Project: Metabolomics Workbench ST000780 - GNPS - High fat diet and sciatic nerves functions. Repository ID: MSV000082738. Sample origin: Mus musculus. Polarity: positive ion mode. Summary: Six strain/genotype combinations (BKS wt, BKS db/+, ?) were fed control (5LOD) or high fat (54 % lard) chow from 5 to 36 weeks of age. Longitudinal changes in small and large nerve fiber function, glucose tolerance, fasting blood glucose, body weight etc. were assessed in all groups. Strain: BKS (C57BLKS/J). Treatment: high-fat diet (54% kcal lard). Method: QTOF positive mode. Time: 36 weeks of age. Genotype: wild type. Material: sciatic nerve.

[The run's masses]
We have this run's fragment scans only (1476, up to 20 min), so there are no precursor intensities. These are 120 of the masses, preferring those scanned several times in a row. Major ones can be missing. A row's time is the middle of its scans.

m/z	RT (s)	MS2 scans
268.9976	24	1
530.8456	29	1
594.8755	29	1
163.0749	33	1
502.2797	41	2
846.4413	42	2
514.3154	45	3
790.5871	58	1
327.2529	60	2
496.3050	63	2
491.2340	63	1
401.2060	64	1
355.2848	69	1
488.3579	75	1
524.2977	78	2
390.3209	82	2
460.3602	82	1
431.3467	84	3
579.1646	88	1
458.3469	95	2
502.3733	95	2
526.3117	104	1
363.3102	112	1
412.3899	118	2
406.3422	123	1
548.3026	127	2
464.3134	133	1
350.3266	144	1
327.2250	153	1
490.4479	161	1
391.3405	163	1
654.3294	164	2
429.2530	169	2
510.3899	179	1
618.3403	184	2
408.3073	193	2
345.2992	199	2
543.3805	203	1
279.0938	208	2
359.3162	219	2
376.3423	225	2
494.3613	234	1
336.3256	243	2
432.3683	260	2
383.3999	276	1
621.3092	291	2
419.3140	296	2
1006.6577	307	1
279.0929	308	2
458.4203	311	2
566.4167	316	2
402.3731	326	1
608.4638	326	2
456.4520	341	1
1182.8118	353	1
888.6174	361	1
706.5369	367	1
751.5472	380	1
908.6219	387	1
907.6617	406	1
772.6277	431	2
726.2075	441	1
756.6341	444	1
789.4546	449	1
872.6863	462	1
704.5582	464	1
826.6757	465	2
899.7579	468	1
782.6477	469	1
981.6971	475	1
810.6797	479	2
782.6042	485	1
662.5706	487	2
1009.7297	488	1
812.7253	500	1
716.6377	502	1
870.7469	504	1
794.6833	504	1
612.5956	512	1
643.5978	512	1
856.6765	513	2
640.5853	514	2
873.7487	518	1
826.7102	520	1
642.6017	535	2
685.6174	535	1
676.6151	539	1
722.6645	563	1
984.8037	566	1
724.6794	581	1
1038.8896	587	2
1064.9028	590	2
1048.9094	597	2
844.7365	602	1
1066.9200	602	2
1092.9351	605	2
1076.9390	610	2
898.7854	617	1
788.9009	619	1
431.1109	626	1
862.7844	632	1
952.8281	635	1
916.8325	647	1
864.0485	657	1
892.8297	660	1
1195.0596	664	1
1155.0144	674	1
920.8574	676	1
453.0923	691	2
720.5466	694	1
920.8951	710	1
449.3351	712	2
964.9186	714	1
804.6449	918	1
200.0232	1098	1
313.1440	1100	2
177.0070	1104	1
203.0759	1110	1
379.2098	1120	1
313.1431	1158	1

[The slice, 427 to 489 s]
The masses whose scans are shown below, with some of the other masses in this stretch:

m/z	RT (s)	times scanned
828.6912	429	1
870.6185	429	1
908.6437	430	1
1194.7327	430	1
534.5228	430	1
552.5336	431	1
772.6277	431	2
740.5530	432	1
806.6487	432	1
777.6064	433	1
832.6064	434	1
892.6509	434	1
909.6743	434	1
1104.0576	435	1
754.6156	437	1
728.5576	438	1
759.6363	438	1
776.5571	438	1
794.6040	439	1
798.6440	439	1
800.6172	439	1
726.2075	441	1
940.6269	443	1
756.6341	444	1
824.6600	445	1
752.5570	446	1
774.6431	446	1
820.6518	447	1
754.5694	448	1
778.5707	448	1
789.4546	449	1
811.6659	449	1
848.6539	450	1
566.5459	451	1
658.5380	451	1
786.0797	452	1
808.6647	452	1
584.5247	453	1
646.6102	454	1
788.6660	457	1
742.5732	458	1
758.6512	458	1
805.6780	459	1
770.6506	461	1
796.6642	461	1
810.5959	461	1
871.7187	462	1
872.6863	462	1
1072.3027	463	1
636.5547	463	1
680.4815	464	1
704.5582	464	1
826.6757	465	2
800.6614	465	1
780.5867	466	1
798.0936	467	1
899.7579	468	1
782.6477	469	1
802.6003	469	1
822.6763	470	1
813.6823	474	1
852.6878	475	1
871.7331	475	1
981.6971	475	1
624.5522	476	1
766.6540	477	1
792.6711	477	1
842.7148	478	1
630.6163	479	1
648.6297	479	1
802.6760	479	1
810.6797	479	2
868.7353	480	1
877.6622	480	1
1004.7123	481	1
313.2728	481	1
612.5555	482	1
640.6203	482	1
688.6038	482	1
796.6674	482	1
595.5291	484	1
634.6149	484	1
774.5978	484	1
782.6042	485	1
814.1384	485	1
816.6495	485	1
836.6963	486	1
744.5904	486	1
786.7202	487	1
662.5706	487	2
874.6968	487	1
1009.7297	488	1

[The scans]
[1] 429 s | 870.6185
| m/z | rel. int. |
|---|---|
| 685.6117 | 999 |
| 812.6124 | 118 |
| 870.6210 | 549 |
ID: A weak lead: PS 42:3, C48H88NO10P, [M+H]+.
Peaks: 870.6210 = C48H89NO10P+ precursor; 812.6124 = C46H87NO8P+ (C2H2O2 lost)

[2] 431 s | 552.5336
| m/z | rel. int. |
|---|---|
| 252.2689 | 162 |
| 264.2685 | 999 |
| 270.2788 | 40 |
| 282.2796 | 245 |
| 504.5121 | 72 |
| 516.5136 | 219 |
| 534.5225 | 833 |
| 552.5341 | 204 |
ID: The fragments point to ceramide: Cer 18:1;O2/17:0, C35H69NO3, [M+H]+.
Peaks: 552.5341 = C35H70NO3+ precursor; 534.5225 = C35H68NO2+ (H2O lost); 516.5136 = C35H66NO+ (2 H2O lost); 504.5121 = C34H66NO+ (CH4O2 lost); 282.2796 = C18H36NO+; 270.2788 = C17H36NO+; 264.2685 = C18H34N+; 252.2689 = C17H34N+

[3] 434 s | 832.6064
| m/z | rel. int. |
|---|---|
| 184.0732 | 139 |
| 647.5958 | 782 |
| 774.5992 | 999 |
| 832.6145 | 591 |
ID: A weak lead: PS 39:1, C45H86NO10P, [M+H]+.
Peaks: 832.6145 = C45H87NO10P+ precursor; 774.5992 = C43H85NO8P+ (C2H2O2 lost); 184.0732 = C5H15NO4P+

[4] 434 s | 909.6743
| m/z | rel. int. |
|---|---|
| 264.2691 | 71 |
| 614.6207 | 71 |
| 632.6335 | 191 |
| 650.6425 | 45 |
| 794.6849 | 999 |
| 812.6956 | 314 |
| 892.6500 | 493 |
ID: Tentative composition C48H97N2O11S+.

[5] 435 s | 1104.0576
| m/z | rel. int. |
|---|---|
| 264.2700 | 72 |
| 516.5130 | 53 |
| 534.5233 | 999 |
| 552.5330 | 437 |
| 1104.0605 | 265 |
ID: Comes out with scan 2, and the two masses fit one molecule, C35H69NO3, as [M+H]+ there and [2M+H]+ here. That would make the ion C70H139N2O6+.

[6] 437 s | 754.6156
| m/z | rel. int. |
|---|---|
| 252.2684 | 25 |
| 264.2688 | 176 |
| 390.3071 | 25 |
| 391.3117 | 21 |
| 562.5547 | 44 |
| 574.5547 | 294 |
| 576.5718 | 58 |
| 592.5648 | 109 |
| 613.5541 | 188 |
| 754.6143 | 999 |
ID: HexCer 18:1;O2/20:1, C44H83NO8, [M+H]+; hexosylceramide by its class-specific fragments.
Peaks: 754.6143 = C44H84NO8+ precursor; 613.5541 = C41H73O3+; 592.5648 = C38H74NO3+; 576.5718 = C38H74NO2+; 574.5547 = C38H72NO2+; 562.5547 = C37H72NO2+; 264.2688 = C18H34N+; 252.2684 = C17H34N+

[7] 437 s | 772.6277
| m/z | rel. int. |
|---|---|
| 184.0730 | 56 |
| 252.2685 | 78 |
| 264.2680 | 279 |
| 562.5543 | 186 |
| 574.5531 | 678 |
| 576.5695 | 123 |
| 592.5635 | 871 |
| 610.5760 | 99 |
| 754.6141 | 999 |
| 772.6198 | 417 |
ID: Ion formula C44H86NO9+; adduct and structure open.
Peaks: 610.5760 = C38H76NO4+; 592.5635 = C38H74NO3+; 576.5695 = C38H74NO2+; 574.5531 = C38H72NO2+; 562.5543 = C37H72NO2+; 264.2680 = C18H34N+; 252.2685 = C17H34N+

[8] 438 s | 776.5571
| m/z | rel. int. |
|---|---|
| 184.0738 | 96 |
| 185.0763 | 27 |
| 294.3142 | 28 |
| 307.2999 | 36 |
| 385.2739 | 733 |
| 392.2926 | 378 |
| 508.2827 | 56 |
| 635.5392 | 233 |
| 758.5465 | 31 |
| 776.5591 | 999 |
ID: Ion formula C45H79NO7P+; adduct and structure open. Class: Glycerophospholipids.
Peaks: 776.5591 = C45H79NO7P+ precursor; 758.5465 = C45H77NO6P+ (H2O lost); 508.2827 = C27H43NO6P+; 392.2926 = C20H43NO4P+; 307.2999 = C21H39O+; 184.0738 = C5H15NO4P+

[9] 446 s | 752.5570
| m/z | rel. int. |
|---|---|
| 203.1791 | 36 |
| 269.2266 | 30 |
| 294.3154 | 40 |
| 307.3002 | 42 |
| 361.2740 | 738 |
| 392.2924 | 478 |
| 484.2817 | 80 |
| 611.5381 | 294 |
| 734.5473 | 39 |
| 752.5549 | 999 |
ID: [M+H]+ of PE O-38:5, C43H78NO7P.
Peaks: 752.5549 = C43H79NO7P+ precursor; 734.5473 = C43H77NO6P+ (H2O lost); 611.5381 = C41H71O3+; 484.2817 = C25H43NO6P+; 392.2924 = C20H43NO4P+; 361.2740 = C23H37O3+; 307.3002 = C21H39O+; 294.3154 = C20H40N+; 269.2266 = C20H29+; 203.1791 = C15H23+

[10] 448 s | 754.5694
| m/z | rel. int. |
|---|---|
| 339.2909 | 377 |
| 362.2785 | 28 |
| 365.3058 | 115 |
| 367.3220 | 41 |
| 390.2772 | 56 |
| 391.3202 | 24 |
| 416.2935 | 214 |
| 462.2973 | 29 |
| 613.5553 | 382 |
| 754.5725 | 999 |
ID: [M+H]+ of PE O-38:4, C43H80NO7P.
Peaks: 754.5725 = C43H81NO7P+ precursor; 613.5553 = C41H73O3+; 462.2973 = C23H45NO6P+; 416.2935 = C22H43NO4P+; 391.3202 = C25H43O3+; 367.3220 = C23H43O3+; 365.3058 = C23H41O3+; 339.2909 = C21H39O3+

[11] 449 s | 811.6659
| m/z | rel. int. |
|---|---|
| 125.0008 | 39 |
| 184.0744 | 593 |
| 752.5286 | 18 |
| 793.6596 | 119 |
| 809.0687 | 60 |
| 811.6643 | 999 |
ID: sphingomyelin; SM 42:3;O2; C47H91N2O6P; [M+H]+.
Peaks: 811.6643 = C47H92N2O6P+ precursor; 793.6596 = C47H90N2O5P+ (H2O lost); 184.0744 = C5H15NO4P+; 125.0008 = C2H6O4P+

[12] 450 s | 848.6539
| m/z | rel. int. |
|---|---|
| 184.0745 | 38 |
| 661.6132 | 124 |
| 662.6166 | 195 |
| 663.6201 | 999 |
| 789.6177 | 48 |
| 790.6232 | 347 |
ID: A weak lead: HexCer 42:2;O3, C48H91NO9, [M+Na]+. This ion alone may not settle the call.
Peaks: 789.6177 = C46H86NaO8+ (C2H5NO lost)

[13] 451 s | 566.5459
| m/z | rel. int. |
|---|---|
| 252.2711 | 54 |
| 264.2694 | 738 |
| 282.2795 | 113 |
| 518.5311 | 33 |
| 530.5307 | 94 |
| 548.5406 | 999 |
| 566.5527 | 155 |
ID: Lipid Cer 18:1;O2/18:0 (C36H71NO3, [M+H]+), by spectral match. Double-bond positions are not determined.
Peaks: 566.5527 = C36H72NO3+ precursor; 548.5406 = C36H70NO2+ (H2O lost); 530.5307 = C36H68NO+ (2 H2O lost); 518.5311 = C35H68NO+ (CH4O2 lost); 282.2795 = C18H36NO+; 264.2694 = C18H34N+; 252.2711 = C17H34N+

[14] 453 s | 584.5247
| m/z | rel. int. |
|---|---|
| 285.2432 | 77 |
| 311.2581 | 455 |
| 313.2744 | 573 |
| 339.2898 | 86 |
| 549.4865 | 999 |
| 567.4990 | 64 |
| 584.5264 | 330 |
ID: Fragments are those of a diacylglycerol. Mass fits DG 16:0_16:1, C35H66O5, as [M+NH4]+.
Peaks: 584.5264 = C35H70NO5+ precursor; 567.4990 = C35H67O5+ (NH3 lost); 549.4865 = C35H65O4+ (H2O + NH3 lost); 339.2898 = C21H39O3+; 313.2744 = C19H37O3+; 311.2581 = C19H35O3+; 285.2432 = C17H33O3+

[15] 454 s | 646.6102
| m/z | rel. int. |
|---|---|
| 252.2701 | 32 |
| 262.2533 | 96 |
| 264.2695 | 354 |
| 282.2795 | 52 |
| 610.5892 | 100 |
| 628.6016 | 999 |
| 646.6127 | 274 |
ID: Lipid: Cer 18:1;O2/24:2 (C42H79NO3, [M+H]+).
Peaks: 646.6127 = C42H80NO3+ precursor; 628.6016 = C42H78NO2+ (H2O lost); 610.5892 = C42H76NO+ (2 H2O lost); 282.2795 = C18H36NO+; 264.2695 = C18H34N+; 262.2533 = C18H32N+

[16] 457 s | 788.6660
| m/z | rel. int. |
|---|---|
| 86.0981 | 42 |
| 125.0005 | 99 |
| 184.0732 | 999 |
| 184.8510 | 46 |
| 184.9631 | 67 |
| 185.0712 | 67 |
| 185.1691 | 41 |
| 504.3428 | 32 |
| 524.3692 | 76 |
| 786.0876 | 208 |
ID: C44H91N3O6P+; most likely C44H87N2O6P as [M+NH4]+. No structure assigned. Class: Sphingolipids.
Peaks: 185.0712 = C11H9N2O+; 125.0005 = C2H6O4P+

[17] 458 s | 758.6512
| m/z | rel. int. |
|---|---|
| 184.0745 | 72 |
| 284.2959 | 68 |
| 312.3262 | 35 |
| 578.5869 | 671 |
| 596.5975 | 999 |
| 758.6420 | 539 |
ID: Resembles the [M+H]+ spectrum of HexCer 42:1;O2 (m/z 812.6974); the precursor differs by -C4H6. Likely C44H87NO8, observed as [M+H]+. The scaffold is a hypothesis.
Peaks: 596.5975 = C38H78NO3+; 578.5869 = C38H76NO2+; 312.3262 = C20H42NO+; 284.2959 = C18H38NO+

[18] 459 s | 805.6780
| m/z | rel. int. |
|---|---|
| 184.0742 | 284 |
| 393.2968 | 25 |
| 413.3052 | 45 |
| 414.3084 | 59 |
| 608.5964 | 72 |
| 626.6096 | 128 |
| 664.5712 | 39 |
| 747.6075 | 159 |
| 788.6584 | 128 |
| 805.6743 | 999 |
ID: A weak lead: PC O-37:1, C45H90NO7P, [M+NH4]+.
Peaks: 805.6743 = C45H94N2O7P+ precursor; 788.6584 = C45H91NO7P+ (NH3 lost); 747.6075 = C41H84N2O7P+ (C4H10 lost); 626.6096 = C39H80NO4+; 608.5964 = C39H78NO3+; 184.0742 = C5H15NO4P+

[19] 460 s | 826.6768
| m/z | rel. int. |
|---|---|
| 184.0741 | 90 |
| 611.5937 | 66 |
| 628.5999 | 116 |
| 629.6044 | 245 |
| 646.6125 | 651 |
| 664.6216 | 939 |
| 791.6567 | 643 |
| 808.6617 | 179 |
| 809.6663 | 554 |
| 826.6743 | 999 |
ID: A weak lead: HexCer 42:2;O3, C48H91NO9, [M+H]+.
Peaks: 826.6743 = C48H92NO9+ precursor; 808.6617 = C48H90NO8+ (H2O lost); 664.6216 = C42H82NO4+; 646.6125 = C42H80NO3+

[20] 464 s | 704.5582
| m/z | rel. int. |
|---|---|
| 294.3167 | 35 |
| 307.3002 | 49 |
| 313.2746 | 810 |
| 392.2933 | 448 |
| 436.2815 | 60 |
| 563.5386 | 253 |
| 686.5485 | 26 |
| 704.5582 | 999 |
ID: C39H79NO7P+; most likely C39H78NO7P as [M+H]+. No structure assigned. Class: Glycerophospholipids.
Peaks: 704.5582 = C39H79NO7P+ precursor; 563.5386 = C37H71O3+; 436.2815 = C21H43NO6P+; 392.2933 = C20H43NO4P+; 313.2746 = C19H37O3+; 307.3002 = C21H39O+; 294.3167 = C20H40N+

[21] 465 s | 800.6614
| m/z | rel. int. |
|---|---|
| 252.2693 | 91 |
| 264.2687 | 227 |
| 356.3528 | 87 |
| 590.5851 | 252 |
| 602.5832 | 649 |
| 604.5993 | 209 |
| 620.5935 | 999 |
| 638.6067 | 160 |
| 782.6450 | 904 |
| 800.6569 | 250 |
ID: C46H90NO9+; most likely C46H89NO9 as [M+H]+. No structure assigned. Class: Fatty Acyls.
Peaks: 800.6569 = C46H90NO9+ precursor; 638.6067 = C40H80NO4+; 620.5935 = C44H76O+•; 604.5993 = C44H76+•; 602.5832 = C44H74+•; 590.5851 = C39H76NO2+; 356.3528 = C22H46NO2+; 264.2687 = C18H34N+; 252.2693 = C17H34N+

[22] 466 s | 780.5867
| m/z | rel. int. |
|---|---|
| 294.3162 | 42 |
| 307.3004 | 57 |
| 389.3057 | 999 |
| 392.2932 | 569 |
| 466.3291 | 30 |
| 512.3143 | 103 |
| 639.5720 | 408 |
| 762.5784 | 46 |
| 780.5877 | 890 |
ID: A weak lead: PE O-40:5, C45H82NO7P, [M+H]+.
Peaks: 780.5877 = C45H83NO7P+ precursor; 762.5784 = C45H81NO6P+ (H2O lost); 639.5720 = C43H75O3+; 512.3143 = C27H47NO6P+; 389.3057 = C25H41O3+; 307.3004 = C21H39O+; 294.3162 = C20H40N+

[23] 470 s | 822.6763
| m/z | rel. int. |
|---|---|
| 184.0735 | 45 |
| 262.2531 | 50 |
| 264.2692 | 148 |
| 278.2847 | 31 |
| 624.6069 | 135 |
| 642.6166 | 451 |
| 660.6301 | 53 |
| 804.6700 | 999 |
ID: C49H92NO8+; most likely C49H91NO8 as [M+H]+. No structure assigned. Class: Sphingolipids.
Peaks: 804.6700 = C49H90NO7+ (H2O lost); 660.6301 = C43H82NO3+; 624.6069 = C43H78NO+; 264.2692 = C18H34N+; 262.2531 = C18H32N+

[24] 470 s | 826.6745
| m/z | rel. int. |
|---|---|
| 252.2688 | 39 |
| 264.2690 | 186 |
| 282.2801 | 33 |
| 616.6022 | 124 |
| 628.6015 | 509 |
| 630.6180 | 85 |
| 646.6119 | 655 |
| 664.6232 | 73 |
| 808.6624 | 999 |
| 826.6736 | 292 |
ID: C48H92NO9+; most likely C48H91NO9 as [M+H]+. No structure assigned.
Peaks: 826.6736 = C48H92NO9+ precursor; 808.6624 = C48H90NO8+ (H2O lost); 664.6232 = C42H82NO4+; 646.6119 = C42H80NO3+; 630.6180 = C42H80NO2+; 616.6022 = C41H78NO2+; 264.2690 = C18H34N+

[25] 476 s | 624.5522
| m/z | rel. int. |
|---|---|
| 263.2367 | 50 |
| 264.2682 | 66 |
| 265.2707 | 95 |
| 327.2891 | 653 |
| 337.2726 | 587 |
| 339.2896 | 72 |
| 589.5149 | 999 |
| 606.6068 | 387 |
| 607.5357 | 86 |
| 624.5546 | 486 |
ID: diacylglycerol; DG 17:0_18:2; C38H70O5; [M+NH4]+.
Peaks: 624.5546 = C38H74NO5+ precursor; 607.5357 = C38H71O5+ (NH3 lost); 339.2896 = C21H39O3+; 337.2726 = C21H37O3+; 327.2891 = C20H39O3+; 264.2682 = C18H34N+; 263.2367 = C18H31O+

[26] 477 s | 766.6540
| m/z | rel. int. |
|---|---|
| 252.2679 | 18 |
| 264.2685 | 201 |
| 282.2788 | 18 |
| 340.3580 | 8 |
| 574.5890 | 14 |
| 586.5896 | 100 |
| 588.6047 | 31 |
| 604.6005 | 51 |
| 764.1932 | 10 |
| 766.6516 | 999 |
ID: Ion formula C46H88NO7+; adduct and structure open.
Peaks: 766.6516 = C46H88NO7+ precursor; 604.6005 = C40H78NO2+; 588.6047 = C40H78NO+; 586.5896 = C40H76NO+; 574.5890 = C39H76NO+; 340.3580 = C22H46NO+; 282.2788 = C18H36NO+; 264.2685 = C18H34N+; 252.2679 = C17H34N+

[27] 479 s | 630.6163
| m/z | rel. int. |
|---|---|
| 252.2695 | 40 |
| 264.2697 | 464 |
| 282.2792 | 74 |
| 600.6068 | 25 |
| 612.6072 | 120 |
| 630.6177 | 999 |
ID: Ion formula C42H80NO2+; adduct and structure open.
Peaks: 630.6177 = C42H80NO2+ precursor; 612.6072 = C42H78NO+ (H2O lost); 600.6068 = C41H78NO+ (CH2O lost); 282.2792 = C18H36NO+; 264.2697 = C18H34N+; 252.2695 = C17H34N+

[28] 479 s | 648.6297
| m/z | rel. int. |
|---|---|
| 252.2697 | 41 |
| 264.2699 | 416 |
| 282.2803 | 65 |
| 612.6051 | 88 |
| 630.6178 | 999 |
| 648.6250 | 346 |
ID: Cer 18:1;O2/24:1, C42H81NO3, [M+H]+; ceramide by its class-specific fragments.
Peaks: 648.6250 = C42H82NO3+ precursor; 630.6178 = C42H80NO2+ (H2O lost); 612.6051 = C42H78NO+ (2 H2O lost); 282.2803 = C18H36NO+; 264.2699 = C18H34N+; 252.2697 = C17H34N+

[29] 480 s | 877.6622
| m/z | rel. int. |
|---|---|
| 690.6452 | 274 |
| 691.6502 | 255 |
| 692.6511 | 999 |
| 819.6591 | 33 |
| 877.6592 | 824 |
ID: Tentative composition C47H94N2O10P+. This ion alone may not settle the call.

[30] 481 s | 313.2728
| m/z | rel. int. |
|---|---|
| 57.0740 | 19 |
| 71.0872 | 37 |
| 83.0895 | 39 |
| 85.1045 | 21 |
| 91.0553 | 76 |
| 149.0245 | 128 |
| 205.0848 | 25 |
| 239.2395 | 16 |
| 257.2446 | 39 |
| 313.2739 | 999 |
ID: Ion formula C19H37O3+; adduct and structure open. May be an in-source fragment.

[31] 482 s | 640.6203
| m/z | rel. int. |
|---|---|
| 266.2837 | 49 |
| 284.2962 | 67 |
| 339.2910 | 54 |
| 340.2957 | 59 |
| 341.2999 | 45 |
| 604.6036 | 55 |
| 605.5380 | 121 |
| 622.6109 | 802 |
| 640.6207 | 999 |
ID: Ion formula C40H82NO4+; adduct and structure open. Class: Sphingolipids.
Peaks: 640.6207 = C40H82NO4+ precursor; 622.6109 = C40H80NO3+ (H2O lost); 604.6036 = C40H78NO2+ (2 H2O lost); 339.2910 = C21H39O3+; 284.2962 = C18H38NO+; 266.2837 = C18H36N+

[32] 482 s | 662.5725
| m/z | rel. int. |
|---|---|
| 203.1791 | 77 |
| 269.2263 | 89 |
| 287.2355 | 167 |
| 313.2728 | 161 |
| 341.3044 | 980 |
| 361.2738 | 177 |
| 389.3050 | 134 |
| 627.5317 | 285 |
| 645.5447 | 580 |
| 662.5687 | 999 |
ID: [M+NH4]+ of DG 38:4, C41H72O5 (rule-based lipid annotation).
Peaks: 662.5687 = C41H76NO5+ precursor; 645.5447 = C41H73O5+ (NH3 lost); 627.5317 = C41H71O4+ (H2O + NH3 lost); 389.3050 = C25H41O3+; 361.2738 = C23H37O3+; 341.3044 = C21H41O3+; 313.2728 = C19H37O3+; 287.2355 = C20H31O+; 269.2263 = C20H29+; 203.1791 = C15H23+

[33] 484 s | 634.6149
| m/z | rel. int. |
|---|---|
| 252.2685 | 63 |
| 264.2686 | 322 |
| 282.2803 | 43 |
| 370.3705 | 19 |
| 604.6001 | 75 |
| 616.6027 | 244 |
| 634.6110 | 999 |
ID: The fragments point to ceramide: Cer 18:1;O2/23:1, C41H79NO3, [M+H]+. Double-bond positions are not determined.
Peaks: 634.6110 = C41H80NO3+ precursor; 616.6027 = C41H78NO2+ (H2O lost); 604.6001 = C40H78NO2+ (CH2O lost); 370.3705 = C23H48NO2+; 282.2803 = C18H36NO+; 264.2686 = C18H34N+; 252.2685 = C17H34N+

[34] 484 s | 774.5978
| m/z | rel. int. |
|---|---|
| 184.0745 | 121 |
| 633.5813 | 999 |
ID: Ion formula C43H85NO8P+; adduct and structure open. Class: Glycerophospholipids.
Peaks: 633.5813 = C41H77O4+; 184.0745 = C5H15NO4P+

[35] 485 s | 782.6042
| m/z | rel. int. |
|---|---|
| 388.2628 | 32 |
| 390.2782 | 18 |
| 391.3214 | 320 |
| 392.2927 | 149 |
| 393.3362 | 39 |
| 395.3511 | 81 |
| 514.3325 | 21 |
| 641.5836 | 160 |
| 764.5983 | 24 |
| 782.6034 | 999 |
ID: C45H85NO7P+; most likely C45H84NO7P as [M+H]+. No structure assigned. Class: Glycerophospholipids.
Peaks: 782.6034 = C45H85NO7P+ precursor; 764.5983 = C45H83NO6P+ (H2O lost); 514.3325 = C27H49NO6P+; 395.3511 = C25H47O3+; 393.3362 = C25H45O3+; 391.3214 = C25H43O3+

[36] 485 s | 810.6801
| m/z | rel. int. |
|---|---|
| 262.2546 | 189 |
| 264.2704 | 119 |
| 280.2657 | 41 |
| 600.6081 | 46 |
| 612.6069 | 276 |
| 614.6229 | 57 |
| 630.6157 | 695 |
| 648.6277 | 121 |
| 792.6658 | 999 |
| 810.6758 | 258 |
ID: Ion formula C48H92NO8+; adduct and structure open.
Peaks: 810.6758 = C48H92NO8+ precursor; 648.6277 = C42H82NO3+; 630.6157 = C42H80NO2+; 614.6229 = C42H80NO+; 612.6069 = C42H78NO+; 600.6081 = C41H78NO+; 280.2657 = C18H34NO+; 264.2704 = C18H34N+; 262.2546 = C18H32N+

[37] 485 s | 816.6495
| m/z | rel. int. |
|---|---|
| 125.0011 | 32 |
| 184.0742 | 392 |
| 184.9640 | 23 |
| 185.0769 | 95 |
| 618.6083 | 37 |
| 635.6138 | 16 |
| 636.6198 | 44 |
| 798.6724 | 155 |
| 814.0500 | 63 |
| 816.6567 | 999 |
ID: [M+H]+ of PC 38:1, C46H90NO8P (rule-based lipid annotation).
Peaks: 816.6567 = C46H91NO8P+ precursor; 635.6138 = C45H79O+; 184.0742 = C5H15NO4P+; 125.0011 = C2H6O4P+

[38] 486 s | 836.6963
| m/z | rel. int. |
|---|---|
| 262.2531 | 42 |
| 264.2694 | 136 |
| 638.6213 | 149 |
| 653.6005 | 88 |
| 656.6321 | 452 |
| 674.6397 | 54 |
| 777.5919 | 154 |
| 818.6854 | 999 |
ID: C50H94NO8+; most likely C50H93NO8 as [M+H]+. No structure assigned. Class: Sphingolipids.
Peaks: 818.6854 = C50H92NO7+ (H2O lost); 264.2694 = C18H34N+; 262.2531 = C18H32N+

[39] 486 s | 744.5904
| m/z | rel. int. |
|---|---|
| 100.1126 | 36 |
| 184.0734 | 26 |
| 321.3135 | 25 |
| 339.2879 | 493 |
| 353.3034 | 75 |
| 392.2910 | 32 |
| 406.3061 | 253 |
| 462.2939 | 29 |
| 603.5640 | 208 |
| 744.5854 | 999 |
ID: Ion formula C42H83NO7P+; adduct and structure open. Class: Glycerophospholipids.
Peaks: 744.5854 = C42H83NO7P+ precursor; 406.3061 = C21H45NO4P+; 392.2910 = C20H43NO4P+; 353.3034 = C22H41O3+; 339.2879 = C21H39O3+; 321.3135 = C22H41O+; 184.0734 = C5H15NO4P+; 100.1126 = C6H14N+

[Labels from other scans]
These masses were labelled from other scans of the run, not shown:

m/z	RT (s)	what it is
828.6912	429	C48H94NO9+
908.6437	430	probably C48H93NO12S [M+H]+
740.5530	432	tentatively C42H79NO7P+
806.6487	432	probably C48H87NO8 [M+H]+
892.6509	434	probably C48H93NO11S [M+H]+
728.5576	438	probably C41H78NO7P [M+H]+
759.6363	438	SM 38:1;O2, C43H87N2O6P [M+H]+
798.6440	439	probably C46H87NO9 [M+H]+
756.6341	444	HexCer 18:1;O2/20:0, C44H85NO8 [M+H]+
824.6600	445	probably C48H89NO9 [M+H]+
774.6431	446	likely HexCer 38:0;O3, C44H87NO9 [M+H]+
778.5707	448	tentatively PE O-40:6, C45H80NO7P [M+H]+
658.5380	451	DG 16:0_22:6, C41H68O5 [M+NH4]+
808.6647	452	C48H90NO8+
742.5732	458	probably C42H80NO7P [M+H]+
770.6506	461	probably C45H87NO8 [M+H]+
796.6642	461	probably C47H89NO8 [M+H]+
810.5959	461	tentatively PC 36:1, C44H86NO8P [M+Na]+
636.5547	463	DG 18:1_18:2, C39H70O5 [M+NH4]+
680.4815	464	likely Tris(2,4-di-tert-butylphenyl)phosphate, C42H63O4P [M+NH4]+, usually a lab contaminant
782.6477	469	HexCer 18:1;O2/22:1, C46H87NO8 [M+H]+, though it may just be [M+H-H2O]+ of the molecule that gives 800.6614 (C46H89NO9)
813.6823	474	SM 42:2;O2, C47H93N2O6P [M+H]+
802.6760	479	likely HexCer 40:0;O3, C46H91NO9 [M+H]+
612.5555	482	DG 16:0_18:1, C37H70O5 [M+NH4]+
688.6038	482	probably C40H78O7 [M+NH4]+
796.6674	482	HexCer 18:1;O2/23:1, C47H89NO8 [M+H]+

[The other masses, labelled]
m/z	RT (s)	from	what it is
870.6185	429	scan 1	tentatively PS 42:3, C48H88NO10P [M+H]+
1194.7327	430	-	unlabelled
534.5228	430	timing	probably [M+H-H2O]+ of the molecule that gives 552.5336 (Cer 18:1;O2/17:0)
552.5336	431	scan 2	Cer 18:1;O2/17:0, C35H69NO3 [M+H]+
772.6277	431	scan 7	C44H86NO9+
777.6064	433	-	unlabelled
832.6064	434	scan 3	tentatively PS 39:1, C45H86NO10P [M+H]+
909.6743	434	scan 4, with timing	probably [M+NH4]+ of the molecule that gives 892.6509 (C48H93NO11S)
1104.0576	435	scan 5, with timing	probably [2M+H]+ of the molecule that gives 552.5336 (Cer 18:1;O2/17:0)
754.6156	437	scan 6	HexCer 18:1;O2/20:1, C44H83NO8 [M+H]+
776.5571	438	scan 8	C45H79NO7P+
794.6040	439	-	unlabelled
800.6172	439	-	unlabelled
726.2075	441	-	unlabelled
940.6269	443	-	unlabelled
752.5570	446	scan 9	PE O-38:5, C43H78NO7P [M+H]+
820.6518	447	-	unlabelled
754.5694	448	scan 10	PE O-38:4, C43H80NO7P [M+H]+
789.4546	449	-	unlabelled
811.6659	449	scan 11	SM 42:3;O2, C47H91N2O6P [M+H]+
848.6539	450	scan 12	tentatively HexCer 42:2;O3, C48H91NO9 [M+Na]+
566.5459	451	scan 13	putatively Cer 18:1;O2/18:0, C36H71NO3 [M+H]+
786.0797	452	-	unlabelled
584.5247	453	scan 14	DG 16:0_16:1, C35H66O5 [M+NH4]+
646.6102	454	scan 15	Cer 18:1;O2/24:2, C42H79NO3 [M+H]+
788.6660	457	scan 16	probably C44H87N2O6P [M+NH4]+
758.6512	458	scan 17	probably C44H87NO8 [M+H]+
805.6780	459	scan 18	tentatively PC O-37:1, C45H90NO7P [M+NH4]+
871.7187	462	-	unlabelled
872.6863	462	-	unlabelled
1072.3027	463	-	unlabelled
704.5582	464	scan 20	probably C39H78NO7P [M+H]+
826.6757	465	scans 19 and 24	tentatively HexCer 42:2;O3, C48H91NO9 [M+H]+
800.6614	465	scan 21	probably C46H89NO9 [M+H]+
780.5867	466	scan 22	tentatively PE O-40:5, C45H82NO7P [M+H]+
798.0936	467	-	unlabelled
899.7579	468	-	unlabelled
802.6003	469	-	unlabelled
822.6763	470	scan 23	probably C49H91NO8 [M+H]+
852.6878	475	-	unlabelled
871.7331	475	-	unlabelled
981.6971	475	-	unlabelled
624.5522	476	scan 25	DG 17:0_18:2, C38H70O5 [M+NH4]+
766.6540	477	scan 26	C46H88NO7+
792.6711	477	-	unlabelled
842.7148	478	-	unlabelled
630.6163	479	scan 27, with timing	probably [M+H-H2O]+ of the molecule that gives 648.6297 (Cer 18:1;O2/24:1)
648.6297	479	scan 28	Cer 18:1;O2/24:1, C42H81NO3 [M+H]+
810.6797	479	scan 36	C48H92NO8+
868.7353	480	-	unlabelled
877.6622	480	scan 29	tentatively C47H94N2O10P+
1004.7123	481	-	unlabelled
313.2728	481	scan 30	probably C19H37O3+
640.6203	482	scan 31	C40H82NO4+
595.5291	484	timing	probably [M+H]+ of the molecule that gives 612.5555 (DG 16:0_18:1)
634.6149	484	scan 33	Cer 18:1;O2/23:1, C41H79NO3 [M+H]+
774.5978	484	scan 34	C43H85NO8P+
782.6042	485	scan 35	probably C45H84NO7P [M+H]+
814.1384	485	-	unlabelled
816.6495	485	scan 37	PC 38:1, C46H90NO8P [M+H]+
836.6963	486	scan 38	probably C50H93NO8 [M+H]+
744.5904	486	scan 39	C42H83NO7P+
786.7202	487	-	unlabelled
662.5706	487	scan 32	DG 38:4, C41H72O5 [M+NH4]+
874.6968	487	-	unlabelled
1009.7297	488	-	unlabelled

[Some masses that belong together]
- At 431 s, 3 masses probably come from one molecule, Cer 18:1;O2/17:0 (C35H69NO3): 552.5336 [M+H]+, 534.5228 [M+H-H2O]+ and 1104.0576 [2M+H]+.
- At 434 s, 2 masses probably come from one molecule, C48H93NO11S: 892.6509 [M+H]+ and 909.6743 [M+NH4]+.
- At 479 s, 2 masses probably come from one molecule, Cer 18:1;O2/24:1 (C42H81NO3): 648.6297 [M+H]+ and 630.6163 [M+H-H2O]+.
- At 482 s, 2 masses probably come from one molecule, DG 16:0_18:1 (C37H70O5): 612.5555 [M+NH4]+ and 595.5291 [M+H]+.